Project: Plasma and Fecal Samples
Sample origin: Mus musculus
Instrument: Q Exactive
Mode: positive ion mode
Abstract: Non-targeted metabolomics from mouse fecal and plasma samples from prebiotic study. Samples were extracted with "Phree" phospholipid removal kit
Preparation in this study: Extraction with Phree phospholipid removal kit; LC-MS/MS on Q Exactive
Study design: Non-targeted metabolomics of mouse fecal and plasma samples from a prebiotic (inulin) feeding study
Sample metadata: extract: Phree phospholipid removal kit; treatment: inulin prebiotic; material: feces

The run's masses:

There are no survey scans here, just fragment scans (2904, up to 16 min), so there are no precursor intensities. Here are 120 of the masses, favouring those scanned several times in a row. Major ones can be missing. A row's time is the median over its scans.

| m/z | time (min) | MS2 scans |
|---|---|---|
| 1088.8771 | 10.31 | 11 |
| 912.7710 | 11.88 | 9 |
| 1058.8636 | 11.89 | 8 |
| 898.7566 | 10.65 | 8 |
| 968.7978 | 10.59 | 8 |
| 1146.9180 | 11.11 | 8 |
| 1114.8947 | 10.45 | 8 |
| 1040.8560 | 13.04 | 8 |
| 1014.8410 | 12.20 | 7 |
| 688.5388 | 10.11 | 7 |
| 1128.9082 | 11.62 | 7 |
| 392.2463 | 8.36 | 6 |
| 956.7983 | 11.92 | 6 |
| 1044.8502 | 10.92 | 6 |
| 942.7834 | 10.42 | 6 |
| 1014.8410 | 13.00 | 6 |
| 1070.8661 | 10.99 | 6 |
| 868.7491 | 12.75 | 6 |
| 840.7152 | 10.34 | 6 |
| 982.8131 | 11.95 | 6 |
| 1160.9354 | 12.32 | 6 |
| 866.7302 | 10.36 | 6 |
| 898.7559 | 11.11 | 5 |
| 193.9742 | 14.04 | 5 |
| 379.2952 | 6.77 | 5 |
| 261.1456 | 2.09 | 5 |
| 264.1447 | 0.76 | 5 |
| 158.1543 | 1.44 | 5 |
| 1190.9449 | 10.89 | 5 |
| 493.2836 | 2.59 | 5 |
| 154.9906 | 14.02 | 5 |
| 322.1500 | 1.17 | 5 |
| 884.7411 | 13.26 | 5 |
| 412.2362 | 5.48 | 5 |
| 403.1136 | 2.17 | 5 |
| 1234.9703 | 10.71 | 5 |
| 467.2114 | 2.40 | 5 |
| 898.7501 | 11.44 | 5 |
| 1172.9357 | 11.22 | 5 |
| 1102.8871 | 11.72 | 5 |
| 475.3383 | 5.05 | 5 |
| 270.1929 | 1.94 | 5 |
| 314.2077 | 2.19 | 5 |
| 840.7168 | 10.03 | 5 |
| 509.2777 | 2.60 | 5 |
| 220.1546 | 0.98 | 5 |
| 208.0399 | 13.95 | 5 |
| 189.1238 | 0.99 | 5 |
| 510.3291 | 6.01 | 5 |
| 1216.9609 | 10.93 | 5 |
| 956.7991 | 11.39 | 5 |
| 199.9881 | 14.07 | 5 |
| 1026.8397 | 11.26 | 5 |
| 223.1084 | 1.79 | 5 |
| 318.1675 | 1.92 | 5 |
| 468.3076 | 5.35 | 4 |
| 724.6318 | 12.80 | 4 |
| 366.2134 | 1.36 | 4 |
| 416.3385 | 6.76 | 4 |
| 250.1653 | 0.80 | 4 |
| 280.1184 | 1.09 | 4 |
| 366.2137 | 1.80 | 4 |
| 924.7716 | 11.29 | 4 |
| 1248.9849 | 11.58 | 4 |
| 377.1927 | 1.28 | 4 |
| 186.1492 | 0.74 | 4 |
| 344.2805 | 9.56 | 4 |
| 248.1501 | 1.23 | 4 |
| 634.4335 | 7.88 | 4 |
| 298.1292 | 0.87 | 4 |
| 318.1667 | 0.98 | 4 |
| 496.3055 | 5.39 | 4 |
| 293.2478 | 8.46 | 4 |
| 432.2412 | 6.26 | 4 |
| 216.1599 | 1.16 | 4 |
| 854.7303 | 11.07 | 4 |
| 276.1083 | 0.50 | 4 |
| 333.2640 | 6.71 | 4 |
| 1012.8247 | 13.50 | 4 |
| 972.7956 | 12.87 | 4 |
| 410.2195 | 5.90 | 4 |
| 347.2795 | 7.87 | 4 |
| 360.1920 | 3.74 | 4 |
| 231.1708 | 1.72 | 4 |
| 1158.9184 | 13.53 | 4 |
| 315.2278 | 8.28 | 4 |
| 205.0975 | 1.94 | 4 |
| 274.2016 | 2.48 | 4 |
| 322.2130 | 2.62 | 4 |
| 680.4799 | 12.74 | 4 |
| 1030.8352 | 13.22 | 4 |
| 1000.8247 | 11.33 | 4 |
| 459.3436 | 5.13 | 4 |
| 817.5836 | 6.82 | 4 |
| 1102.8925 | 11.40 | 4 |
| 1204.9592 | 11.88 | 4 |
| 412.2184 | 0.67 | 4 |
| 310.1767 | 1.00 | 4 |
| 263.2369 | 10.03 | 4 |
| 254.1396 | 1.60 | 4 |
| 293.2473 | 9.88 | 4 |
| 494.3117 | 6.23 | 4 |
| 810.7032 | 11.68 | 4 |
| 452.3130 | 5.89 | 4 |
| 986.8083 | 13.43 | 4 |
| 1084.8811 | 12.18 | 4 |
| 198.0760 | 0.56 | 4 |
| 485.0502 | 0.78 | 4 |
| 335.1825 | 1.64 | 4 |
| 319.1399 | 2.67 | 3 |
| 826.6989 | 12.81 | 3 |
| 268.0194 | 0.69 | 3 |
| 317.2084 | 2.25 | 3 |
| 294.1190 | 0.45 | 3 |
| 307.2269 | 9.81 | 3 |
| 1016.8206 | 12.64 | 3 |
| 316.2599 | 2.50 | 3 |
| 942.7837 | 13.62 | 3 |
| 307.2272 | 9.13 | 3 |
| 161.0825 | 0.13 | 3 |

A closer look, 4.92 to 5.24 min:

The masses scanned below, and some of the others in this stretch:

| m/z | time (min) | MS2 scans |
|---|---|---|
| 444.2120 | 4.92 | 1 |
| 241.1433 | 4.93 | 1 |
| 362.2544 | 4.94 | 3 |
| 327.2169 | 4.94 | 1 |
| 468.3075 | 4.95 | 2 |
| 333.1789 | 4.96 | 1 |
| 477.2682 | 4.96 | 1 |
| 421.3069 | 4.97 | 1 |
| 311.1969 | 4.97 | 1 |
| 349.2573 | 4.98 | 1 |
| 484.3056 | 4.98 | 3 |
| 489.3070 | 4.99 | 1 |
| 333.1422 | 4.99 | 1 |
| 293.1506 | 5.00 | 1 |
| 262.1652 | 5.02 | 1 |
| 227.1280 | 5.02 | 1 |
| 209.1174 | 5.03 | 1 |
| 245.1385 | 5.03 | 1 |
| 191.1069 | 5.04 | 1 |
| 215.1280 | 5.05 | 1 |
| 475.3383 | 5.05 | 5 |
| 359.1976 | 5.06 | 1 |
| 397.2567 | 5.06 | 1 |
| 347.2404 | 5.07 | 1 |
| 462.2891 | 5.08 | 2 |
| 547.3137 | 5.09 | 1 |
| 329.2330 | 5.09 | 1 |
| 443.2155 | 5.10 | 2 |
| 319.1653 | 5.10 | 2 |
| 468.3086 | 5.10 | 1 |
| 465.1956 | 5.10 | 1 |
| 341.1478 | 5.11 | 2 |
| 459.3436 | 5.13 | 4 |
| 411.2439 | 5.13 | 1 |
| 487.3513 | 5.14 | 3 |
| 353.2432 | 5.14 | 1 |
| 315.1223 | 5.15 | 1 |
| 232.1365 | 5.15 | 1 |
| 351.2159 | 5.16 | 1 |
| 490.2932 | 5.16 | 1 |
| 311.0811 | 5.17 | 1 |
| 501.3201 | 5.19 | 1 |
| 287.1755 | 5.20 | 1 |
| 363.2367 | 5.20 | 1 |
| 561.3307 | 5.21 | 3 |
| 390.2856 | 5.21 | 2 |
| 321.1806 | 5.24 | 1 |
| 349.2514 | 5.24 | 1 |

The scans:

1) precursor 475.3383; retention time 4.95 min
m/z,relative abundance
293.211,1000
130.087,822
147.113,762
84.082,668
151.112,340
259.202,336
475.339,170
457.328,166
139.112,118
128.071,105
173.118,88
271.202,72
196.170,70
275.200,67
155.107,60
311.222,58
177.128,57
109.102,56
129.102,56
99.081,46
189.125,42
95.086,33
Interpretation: Best ion formula, uncertain: C24H47N2O7+.
Fragment ions: m/z 84.082 C5H10N+; m/z 99.081 C6H11O+; m/z 109.102 C8H13+; m/z 128.071 C6H10NO2+; m/z 129.102 C6H13N2O+; m/z 130.087 C6H12NO2+; m/z 139.112 C9H15O+; m/z 147.113 C6H15N2O2+; m/z 151.112 C10H15O+; m/z 155.107 C9H15O2+; m/z 173.118 C9H17O3+; m/z 177.128 C12H17O+; m/z 189.125 C8H17N2O3+; m/z 196.170 C12H22NO+; m/z 259.202 C13H27N2O3+; m/z 271.202 C14H27N2O3+; m/z 311.222 C18H31O4+; m/z 457.328 C24H45N2O6+; m/z 475.339 precursor

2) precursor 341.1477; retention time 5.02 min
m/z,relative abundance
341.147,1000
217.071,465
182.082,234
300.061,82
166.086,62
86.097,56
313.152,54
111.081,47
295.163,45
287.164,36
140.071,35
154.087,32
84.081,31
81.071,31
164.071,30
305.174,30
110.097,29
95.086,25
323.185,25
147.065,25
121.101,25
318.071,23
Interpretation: Low-mass fragments fit 121.101 C9H13+, 111.081 C7H11O+, 110.097 C7H12N+, 95.086 C7H11+, 86.097 C5H12N+, 84.081 C5H10N+, 81.071 C6H9+. No confident formula. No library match.

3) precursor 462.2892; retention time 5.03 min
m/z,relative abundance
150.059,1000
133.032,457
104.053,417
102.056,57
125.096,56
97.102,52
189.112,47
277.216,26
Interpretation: Best ion formula, uncertain: C23H44NO6S+.
Fragment ions: m/z 97.102 C7H13+; m/z 102.056 C4H8NO2+; m/z 104.053 C4H10NS+; m/z 125.096 C8H13O+; m/z 133.032 C5H9O2S+; m/z 150.059 C5H12NO2S+; m/z 189.112 C9H17O4+

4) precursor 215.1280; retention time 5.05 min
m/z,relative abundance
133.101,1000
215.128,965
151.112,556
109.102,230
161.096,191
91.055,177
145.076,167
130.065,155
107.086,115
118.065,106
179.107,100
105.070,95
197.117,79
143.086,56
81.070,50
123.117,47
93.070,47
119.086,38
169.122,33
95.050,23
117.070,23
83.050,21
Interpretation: Tentatively the lipid FA 11:2;O2 (C11H18O4, [M+H]+).
Fragment ions: m/z 81.070 C6H9+; m/z 91.055 C7H7+; m/z 93.070 C7H9+; m/z 105.070 C8H9+; m/z 107.086 C8H11+; m/z 109.102 C8H13+; m/z 123.117 C9H15+; m/z 133.101 C10H13+; m/z 143.086 C11H11+; m/z 151.112 C10H15O+; m/z 161.096 C11H13O+; m/z 179.107 C11H15O2+; m/z 197.117 C11H17O3+; m/z 215.128 precursor

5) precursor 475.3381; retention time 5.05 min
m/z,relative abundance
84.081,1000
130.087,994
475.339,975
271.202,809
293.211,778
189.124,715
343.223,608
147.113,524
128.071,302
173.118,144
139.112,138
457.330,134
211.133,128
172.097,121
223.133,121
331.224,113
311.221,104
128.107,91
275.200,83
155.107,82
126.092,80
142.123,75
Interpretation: Best ion formula, uncertain: C24H47N2O7+.
Fragment ions: m/z 84.081 C5H10N+; m/z 126.092 C7H12NO+; m/z 128.071 C6H10NO2+; m/z 128.107 C7H14NO+; m/z 130.087 C6H12NO2+; m/z 139.112 C9H15O+; m/z 142.123 C8H16NO+; m/z 147.113 C6H15N2O2+; m/z 155.107 C9H15O2+; m/z 172.097 C8H14NO3+; m/z 173.118 C9H17O3+; m/z 189.124 C8H17N2O3+; m/z 211.133 C12H19O3+; m/z 223.133 C13H19O3+; m/z 271.202 C14H27N2O3+; m/z 311.221 C18H31O4+; m/z 331.224 C16H31N2O5+; m/z 343.223 C17H31N2O5+; m/z 457.330 C24H45N2O6+; m/z 475.339 precursor

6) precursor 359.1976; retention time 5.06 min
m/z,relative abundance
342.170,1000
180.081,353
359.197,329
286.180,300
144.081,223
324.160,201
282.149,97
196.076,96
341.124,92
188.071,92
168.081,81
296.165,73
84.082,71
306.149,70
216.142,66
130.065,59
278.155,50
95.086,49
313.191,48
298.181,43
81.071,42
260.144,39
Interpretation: C20H27N2O4+; most likely C20H26N2O4 as [M+H]+. No structure assigned.
Ranked candidates for C20H26N2O4 [M+H]+: O=C(O)CCCCCCCC1NC(C(=O)O)Cc2c1[nH]c1ccccc21 (in silico), p=0.17; none of these, p=0.83
Fragment ions: m/z 81.071 C6H9+; m/z 84.082 C5H10N+; m/z 95.086 C7H11+; m/z 130.065 C9H8N+; m/z 144.081 C10H10N+; m/z 168.081 C12H10N+; m/z 180.081 C13H10N+; m/z 188.071 C11H10NO2+; m/z 196.076 C13H10NO+; m/z 278.155 C19H20NO+; m/z 282.149 C18H20NO2+; m/z 286.180 C18H24NO2+; m/z 296.165 C19H22NO2+; m/z 298.181 C19H24NO2+; m/z 306.149 C20H20NO2+; m/z 313.191 C19H25N2O2+; m/z 324.160 C20H22NO3+; m/z 342.170 C20H24NO4+; m/z 359.197 precursor

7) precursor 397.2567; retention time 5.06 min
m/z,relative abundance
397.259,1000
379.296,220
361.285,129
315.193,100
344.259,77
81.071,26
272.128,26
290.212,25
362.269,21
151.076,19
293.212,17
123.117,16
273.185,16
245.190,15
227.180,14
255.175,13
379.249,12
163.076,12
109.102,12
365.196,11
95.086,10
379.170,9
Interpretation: Best ion formula, uncertain: C20H38NaO6+. This ion alone may not settle the call.

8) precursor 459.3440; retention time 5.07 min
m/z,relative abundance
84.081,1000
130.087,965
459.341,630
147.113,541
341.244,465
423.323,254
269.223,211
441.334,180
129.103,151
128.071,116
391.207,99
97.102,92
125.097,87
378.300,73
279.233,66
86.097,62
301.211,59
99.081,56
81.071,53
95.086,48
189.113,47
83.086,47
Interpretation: C24H47N2O6+; most likely C24H46N2O6 as [M+H]+. No structure assigned.
Fragment ions: m/z 81.071 C6H9+; m/z 83.086 C6H11+; m/z 84.081 C5H10N+; m/z 86.097 C5H12N+; m/z 95.086 C7H11+; m/z 97.102 C7H13+; m/z 99.081 C6H11O+; m/z 125.097 C8H13O+; m/z 128.071 C6H10NO2+; m/z 129.103 C6H13N2O+; m/z 130.087 C6H12NO2+; m/z 147.113 C6H15N2O2+; m/z 189.113 C9H17O4+; m/z 269.223 C15H29N2O2+; m/z 279.233 C18H31O2+; m/z 341.244 C18H33N2O4+; m/z 378.300 C23H40NO3+; m/z 423.323 C24H43N2O4+; m/z 441.334 C24H45N2O5+; m/z 459.341 precursor

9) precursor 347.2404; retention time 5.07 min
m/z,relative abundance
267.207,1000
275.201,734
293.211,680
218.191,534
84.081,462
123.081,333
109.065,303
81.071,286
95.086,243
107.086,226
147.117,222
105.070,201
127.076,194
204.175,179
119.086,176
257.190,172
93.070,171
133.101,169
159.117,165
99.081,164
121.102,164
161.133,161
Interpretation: Low-mass fragments fit 161.133 C12H17+, 159.117 C12H15+, 147.117 C11H15+, 133.101 C10H13+, 123.081 C8H11O+, 121.102 C9H13+, 119.086 C9H11+, 109.065 C7H9O+, 107.086 C8H11+, 105.070 C8H9+, 99.081 C6H11O+, 95.086 C7H11+, 93.070 C7H9+, 84.081 C5H10N+, 81.071 C6H9+. Commonly read as 84.081 (lysine or pipecolate immonium), though other structures fit. No confident formula. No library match.

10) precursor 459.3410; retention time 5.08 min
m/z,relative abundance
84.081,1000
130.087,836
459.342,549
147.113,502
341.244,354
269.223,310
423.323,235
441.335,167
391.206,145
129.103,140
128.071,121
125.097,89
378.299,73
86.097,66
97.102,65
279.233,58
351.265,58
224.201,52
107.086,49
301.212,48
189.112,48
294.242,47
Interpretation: C24H47N2O6+; most likely C24H46N2O6 as [M+H]+. No structure assigned.
Fragment ions: m/z 84.081 C5H10N+; m/z 86.097 C5H12N+; m/z 97.102 C7H13+; m/z 107.086 C8H11+; m/z 125.097 C8H13O+; m/z 128.071 C6H10NO2+; m/z 129.103 C6H13N2O+; m/z 130.087 C6H12NO2+; m/z 147.113 C6H15N2O2+; m/z 189.112 C9H17O4+; m/z 224.201 C14H26NO+; m/z 269.223 C15H29N2O2+; m/z 279.233 C18H31O2+; m/z 294.242 C18H32NO2+; m/z 301.212 C15H29N2O4+; m/z 341.244 C18H33N2O4+; m/z 378.299 C23H40NO3+; m/z 423.323 C24H43N2O4+; m/z 441.335 C24H45N2O5+; m/z 459.342 precursor

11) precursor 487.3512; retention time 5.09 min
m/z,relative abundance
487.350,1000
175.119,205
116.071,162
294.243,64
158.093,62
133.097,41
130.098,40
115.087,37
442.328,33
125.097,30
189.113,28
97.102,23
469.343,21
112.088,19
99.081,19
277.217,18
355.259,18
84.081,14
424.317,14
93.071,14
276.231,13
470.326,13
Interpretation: Losses from the precursor: H2O to 469.343. Low-mass fragments fit 158.093 C6H12N3O2+, 133.097 C5H13N2O2+, 130.098 C5H12N3O+, 125.097 C8H13O+, 116.071 C5H10NO2+, 115.087 C5H11N2O+, 99.081 C6H11O+, 97.102 C7H13+, 93.071 C7H9+, 84.081 C5H10N+. Formula candidates: C24H47N4O6+, score 0.34. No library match.

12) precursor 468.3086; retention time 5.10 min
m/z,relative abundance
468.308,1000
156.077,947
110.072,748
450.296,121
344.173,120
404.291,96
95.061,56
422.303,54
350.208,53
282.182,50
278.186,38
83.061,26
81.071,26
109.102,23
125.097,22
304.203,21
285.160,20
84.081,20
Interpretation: C24H42N3O6+; most likely C24H41N3O6 as [M+H]+. No structure assigned. Likely class: Carboxylic acids and derivatives. This scan alone may not settle the call.
Fragment ions: m/z 95.061 C5H7N2+; m/z 110.072 C5H8N3+; m/z 156.077 C6H10N3O2+; m/z 282.182 C14H24N3O3+; m/z 350.208 C18H28N3O4+; m/z 404.291 C23H38N3O3+; m/z 422.303 C23H40N3O4+; m/z 450.296 C24H40N3O5+; m/z 468.308 precursor

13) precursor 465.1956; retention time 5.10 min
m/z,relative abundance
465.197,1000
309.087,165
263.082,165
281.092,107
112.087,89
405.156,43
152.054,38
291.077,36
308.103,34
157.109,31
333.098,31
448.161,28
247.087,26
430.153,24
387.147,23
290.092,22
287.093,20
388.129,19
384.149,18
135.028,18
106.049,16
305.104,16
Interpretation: No confident formula. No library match.

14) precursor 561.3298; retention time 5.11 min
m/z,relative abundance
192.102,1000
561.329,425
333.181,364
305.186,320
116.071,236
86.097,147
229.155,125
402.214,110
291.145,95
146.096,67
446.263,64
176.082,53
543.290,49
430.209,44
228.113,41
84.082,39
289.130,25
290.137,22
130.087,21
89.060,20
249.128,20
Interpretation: Best ion formula, uncertain: C29H45N4O7+.
Fragment ions: m/z 86.097 C5H12N+; m/z 116.071 C5H10NO2+; m/z 146.096 C10H12N+; m/z 176.082 C9H10N3O+; m/z 192.102 C11H14NO2+; m/z 228.113 C13H14N3O+; m/z 229.155 C11H21N2O3+; m/z 305.186 C17H25N2O3+; m/z 333.181 C18H25N2O4+; m/z 402.214 C22H30N2O5+•; m/z 561.329 precursor

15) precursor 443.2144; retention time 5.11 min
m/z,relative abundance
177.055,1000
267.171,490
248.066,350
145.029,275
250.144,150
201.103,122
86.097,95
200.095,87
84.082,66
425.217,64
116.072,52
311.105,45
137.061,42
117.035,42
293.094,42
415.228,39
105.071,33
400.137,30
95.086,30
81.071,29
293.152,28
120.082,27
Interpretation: Low-mass fragments fit 116.072 C5H10NO2+, 86.097 C5H12N+, 84.082 C5H10N+. No confident formula. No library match.

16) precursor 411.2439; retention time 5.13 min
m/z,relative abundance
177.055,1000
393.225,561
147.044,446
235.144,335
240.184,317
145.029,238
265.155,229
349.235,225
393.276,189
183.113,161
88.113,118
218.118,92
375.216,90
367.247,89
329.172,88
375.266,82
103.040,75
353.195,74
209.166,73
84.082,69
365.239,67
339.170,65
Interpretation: Low-mass fragments fit 103.040 C4H7O3+, 88.113 C5H14N+, 84.082 C5H10N+. No confident formula. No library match.

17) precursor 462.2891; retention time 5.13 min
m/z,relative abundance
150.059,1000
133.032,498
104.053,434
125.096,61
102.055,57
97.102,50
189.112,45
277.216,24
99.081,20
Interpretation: Best ion formula, uncertain: C23H44NO6S+.
Fragment ions: m/z 97.102 C7H13+; m/z 102.055 C4H8NO2+; m/z 104.053 C4H10NS+; m/z 125.096 C8H13O+; m/z 133.032 C5H9O2S+; m/z 150.059 C5H12NO2S+; m/z 189.112 C9H17O4+

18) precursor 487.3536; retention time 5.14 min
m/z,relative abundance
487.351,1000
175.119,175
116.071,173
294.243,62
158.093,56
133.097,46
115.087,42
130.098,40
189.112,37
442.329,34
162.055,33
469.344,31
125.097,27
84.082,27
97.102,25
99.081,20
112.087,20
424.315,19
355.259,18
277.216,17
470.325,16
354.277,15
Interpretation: Losses from the precursor: H2O to 469.344. Low-mass fragments fit 133.097 C5H13N2O2+, 125.097 C8H13O+, 116.071 C5H10NO2+, 115.087 C5H11N2O+, 99.081 C6H11O+, 97.102 C7H13+, 84.082 C5H10N+. Commonly read as 84.082 (lysine or pipecolate immonium), though other structures fit. No confident formula. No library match.

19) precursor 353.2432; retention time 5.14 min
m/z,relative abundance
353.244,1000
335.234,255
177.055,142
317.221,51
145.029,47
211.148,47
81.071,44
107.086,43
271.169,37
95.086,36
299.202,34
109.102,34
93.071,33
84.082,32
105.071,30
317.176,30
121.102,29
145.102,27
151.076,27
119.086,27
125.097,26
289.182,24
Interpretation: Losses from the precursor: H2O to 335.234. Low-mass fragments fit 151.076 C9H11O2+, 145.102 C11H13+, 125.097 C8H13O+, 121.102 C9H13+, 119.086 C9H11+, 109.102 C8H13+, 107.086 C8H11+, 105.071 C8H9+, 95.086 C7H11+, 93.071 C7H9+, 84.082 C5H10N+, 81.071 C6H9+. No confident formula. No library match.

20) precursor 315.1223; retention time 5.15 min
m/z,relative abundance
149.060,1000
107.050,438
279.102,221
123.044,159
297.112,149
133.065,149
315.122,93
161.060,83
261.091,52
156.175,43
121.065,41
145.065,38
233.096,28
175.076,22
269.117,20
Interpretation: C18H19O5+; most likely C18H18O5 as [M+H]+. No structure assigned.
Ranked candidates for C18H18O5 [M+H]+: 4-Hydroxyenterolactone, O=C1OCC(Cc2cccc(O)c2)C1Cc1ccc(O)c(O)c1, p=0.23; 4'-Hydroxyenterolactone, O=C1OCC(Cc2ccc(O)c(O)c2)C1Cc1cccc(O)c1, p=0.20; 5-Hydroxyenterolactone, O=C1OCC(Cc2cccc(O)c2)C1Cc1cc(O)cc(O)c1, p=0.06; 2'-Hydroxyenterolactone, O=C1OCC(Cc2cccc(O)c2O)C1Cc1cccc(O)c1, p=0.05; none of these, p=0.46
Fragment ions: m/z 107.050 C7H7O+; m/z 121.065 C8H9O+; m/z 123.044 C7H7O2+; m/z 133.065 C9H9O+; m/z 149.060 C9H9O2+; m/z 161.060 C10H9O2+; m/z 261.091 C18H13O2+; m/z 279.102 C18H15O3+; m/z 297.112 C18H17O4+; m/z 315.122 precursor

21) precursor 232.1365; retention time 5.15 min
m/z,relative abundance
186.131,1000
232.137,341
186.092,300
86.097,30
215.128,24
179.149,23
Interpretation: C11H22NO2S+; most likely C11H21NO2S as [M+H]+. No structure assigned.
Ranked candidates for C11H21NO2S [M+H]+: CCCCCC=CCNC(CS)C(=O)O, p=0.48; CCC=CCCCNC(CCS)C(=O)O, p=0.21; 2-heptyl-1,3-thiazolidine-4-carboxylic acid, CCCCCCCC1NC(C(=O)O)CS1, p=0.03; none of these, p=0.28
Fragment ions: m/z 186.131 C10H20NS+; m/z 232.137 precursor

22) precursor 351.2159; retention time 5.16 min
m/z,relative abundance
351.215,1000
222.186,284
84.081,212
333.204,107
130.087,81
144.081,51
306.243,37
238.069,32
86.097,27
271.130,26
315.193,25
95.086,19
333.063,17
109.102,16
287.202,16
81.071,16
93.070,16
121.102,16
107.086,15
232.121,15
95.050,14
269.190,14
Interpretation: Low-mass fragments fit 144.081 C10H10N+, 130.087 C6H12NO2+, 121.102 C9H13+, 109.102 C8H13+, 107.086 C8H11+, 95.086 C7H11+, 95.050 C6H7O+, 93.070 C7H9+, 86.097 C5H12N+, 84.081 C5H10N+, 81.071 C6H9+. Commonly read as 84.081 (lysine or pipecolate immonium), though other structures fit. No confident formula. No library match.

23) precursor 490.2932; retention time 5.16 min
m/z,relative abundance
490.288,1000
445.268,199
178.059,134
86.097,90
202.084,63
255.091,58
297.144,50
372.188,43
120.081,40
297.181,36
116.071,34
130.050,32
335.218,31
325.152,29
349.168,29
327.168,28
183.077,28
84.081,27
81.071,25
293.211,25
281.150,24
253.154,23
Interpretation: Low-mass fragments fit 130.050 C5H8NO3+, 120.081 C8H10N+, 116.071 C5H10NO2+, 86.097 C5H12N+, 84.081 C5H10N+, 81.071 C6H9+. Commonly read as 120.081 (phenylalanine immonium), 86.097 (leucine or isoleucine immonium), though other structures fit. No confident formula. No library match.

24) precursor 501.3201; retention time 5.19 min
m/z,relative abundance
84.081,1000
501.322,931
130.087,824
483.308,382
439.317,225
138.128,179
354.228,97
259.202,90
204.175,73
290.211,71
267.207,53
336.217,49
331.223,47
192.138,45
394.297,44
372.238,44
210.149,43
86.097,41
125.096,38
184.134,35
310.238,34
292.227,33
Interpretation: Low-mass fragments fit 138.128 C9H16N+, 130.087 C6H12NO2+, 84.081 C5H10N+. Commonly read as 84.081 (lysine or pipecolate immonium), though other structures fit. Formula candidates: C25H45N2O8+, score 0.21. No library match.

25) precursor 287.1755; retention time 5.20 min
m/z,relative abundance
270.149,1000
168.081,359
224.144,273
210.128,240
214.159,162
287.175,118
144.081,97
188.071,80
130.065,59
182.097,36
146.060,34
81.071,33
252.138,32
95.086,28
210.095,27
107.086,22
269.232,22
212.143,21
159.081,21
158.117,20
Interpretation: Likely CCCCCC1NC(C(=O)O)Cc2c1[nH]c1ccccc21 (C17H22N2O2, [M+H]+). Likely class: Harmala alkaloids.
Ranked candidates for C17H22N2O2 [M+H]+: CCCCCC1NC(C(=O)O)Cc2c1[nH]c1ccccc21, p=0.71; none of these, p=0.29
Fragment ions: m/z 130.065 C9H8N+ indolylmethyl (quinolinium); m/z 144.081 C10H10N+; m/z 168.081 C12H10N+; m/z 188.071 C11H10NO2+; m/z 210.128 C15H16N+; m/z 214.159 C15H20N+; m/z 224.144 C16H18N+; m/z 270.149 C17H20NO2+; m/z 287.175 precursor

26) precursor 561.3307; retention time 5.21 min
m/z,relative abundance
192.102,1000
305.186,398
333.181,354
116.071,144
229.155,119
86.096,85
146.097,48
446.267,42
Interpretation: Best ion formula, uncertain: C29H45N4O7+.
Fragment ions: m/z 86.096 C5H12N+; m/z 116.071 C5H10NO2+; m/z 146.097 C10H12N+; m/z 192.102 C11H14NO2+; m/z 229.155 C11H21N2O3+; m/z 305.186 C17H25N2O3+; m/z 333.181 C18H25N2O4+; m/z 446.267 C24H36N3O5+

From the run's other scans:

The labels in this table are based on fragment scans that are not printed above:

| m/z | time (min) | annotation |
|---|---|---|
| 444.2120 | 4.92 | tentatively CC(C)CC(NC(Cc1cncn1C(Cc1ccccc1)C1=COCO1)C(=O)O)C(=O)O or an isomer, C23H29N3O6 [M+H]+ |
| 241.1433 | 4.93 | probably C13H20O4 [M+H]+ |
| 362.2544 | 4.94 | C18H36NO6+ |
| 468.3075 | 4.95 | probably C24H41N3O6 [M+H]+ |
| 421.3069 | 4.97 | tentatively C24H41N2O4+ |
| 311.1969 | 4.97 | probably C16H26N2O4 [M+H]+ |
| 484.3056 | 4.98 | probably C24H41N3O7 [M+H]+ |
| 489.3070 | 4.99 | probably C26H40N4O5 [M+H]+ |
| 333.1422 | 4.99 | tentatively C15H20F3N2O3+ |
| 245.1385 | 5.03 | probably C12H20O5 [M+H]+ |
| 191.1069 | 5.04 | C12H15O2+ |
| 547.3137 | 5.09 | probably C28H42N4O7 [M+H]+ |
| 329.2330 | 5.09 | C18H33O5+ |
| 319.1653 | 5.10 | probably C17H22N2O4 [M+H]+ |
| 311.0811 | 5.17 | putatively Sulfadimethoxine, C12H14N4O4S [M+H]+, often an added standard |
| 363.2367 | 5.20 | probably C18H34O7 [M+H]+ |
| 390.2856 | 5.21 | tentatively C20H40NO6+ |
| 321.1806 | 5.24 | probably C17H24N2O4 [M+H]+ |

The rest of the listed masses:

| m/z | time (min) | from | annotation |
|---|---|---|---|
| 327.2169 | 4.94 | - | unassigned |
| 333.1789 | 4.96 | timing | probably [M+Na]+ of the molecule that gives 311.1969 (C16H26N2O4) |
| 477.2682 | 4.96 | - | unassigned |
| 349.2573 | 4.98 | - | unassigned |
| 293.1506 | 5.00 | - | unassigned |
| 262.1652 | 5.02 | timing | probably [M+NH4]+ of the molecule that gives 245.1385 (C12H20O5) |
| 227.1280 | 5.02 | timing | probably [M+H-H2O]+ of the molecule that gives 245.1385 (C12H20O5) |
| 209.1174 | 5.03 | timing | probably [M+H-2H2O]+ of the molecule that gives 245.1385 (C12H20O5) |
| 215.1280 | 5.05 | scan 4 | tentatively FA 11:2;O2, C11H18O4 [M+H]+ |
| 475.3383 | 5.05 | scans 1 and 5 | tentatively C24H47N2O7+ |
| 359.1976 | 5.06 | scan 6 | probably C20H26N2O4 [M+H]+ |
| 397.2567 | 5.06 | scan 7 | tentatively C20H38NaO6+ |
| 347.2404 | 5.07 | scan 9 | unassigned |
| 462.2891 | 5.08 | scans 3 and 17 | tentatively C23H44NO6S+ |
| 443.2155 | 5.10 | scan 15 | unassigned |
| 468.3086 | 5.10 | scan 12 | probably C24H41N3O6 [M+H]+ |
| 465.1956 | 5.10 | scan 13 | unassigned |
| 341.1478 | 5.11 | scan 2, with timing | probably [M+Na]+ of the molecule that gives 319.1653 (C17H22N2O4) |
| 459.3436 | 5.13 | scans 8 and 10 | probably C24H46N2O6 [M+H]+ |
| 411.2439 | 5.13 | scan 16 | unassigned |
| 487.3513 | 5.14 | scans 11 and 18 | unassigned |
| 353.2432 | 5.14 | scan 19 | unassigned |
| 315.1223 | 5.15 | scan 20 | probably C18H18O5 [M+H]+ |
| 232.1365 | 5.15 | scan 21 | probably C11H21NO2S [M+H]+ |
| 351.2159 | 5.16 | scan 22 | unassigned |
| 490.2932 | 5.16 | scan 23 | unassigned |
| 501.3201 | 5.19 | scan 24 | unassigned |
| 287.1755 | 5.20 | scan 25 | likely CCCCCC1NC(C(=O)O)Cc2c1[nH]c1ccccc21, C17H22N2O2 [M+H]+ |
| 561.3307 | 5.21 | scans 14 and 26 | tentatively C29H45N4O7+ |
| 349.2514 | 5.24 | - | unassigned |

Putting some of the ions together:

- At 4.97 min, 2 masses probably come from one molecule, C16H26N2O4: 311.1969 [M+H]+ and 333.1789 [M+Na]+.
- At 5.03 min, 4 masses probably come from one molecule, C12H20O5: 245.1385 [M+H]+, 262.1652 [M+NH4]+, 227.1280 [M+H-H2O]+ and 209.1174 [M+H-2H2O]+.
- At 5.10 min, 2 masses probably come from one molecule, C17H22N2O4: 319.1653 [M+H]+ and 341.1478 [M+Na]+.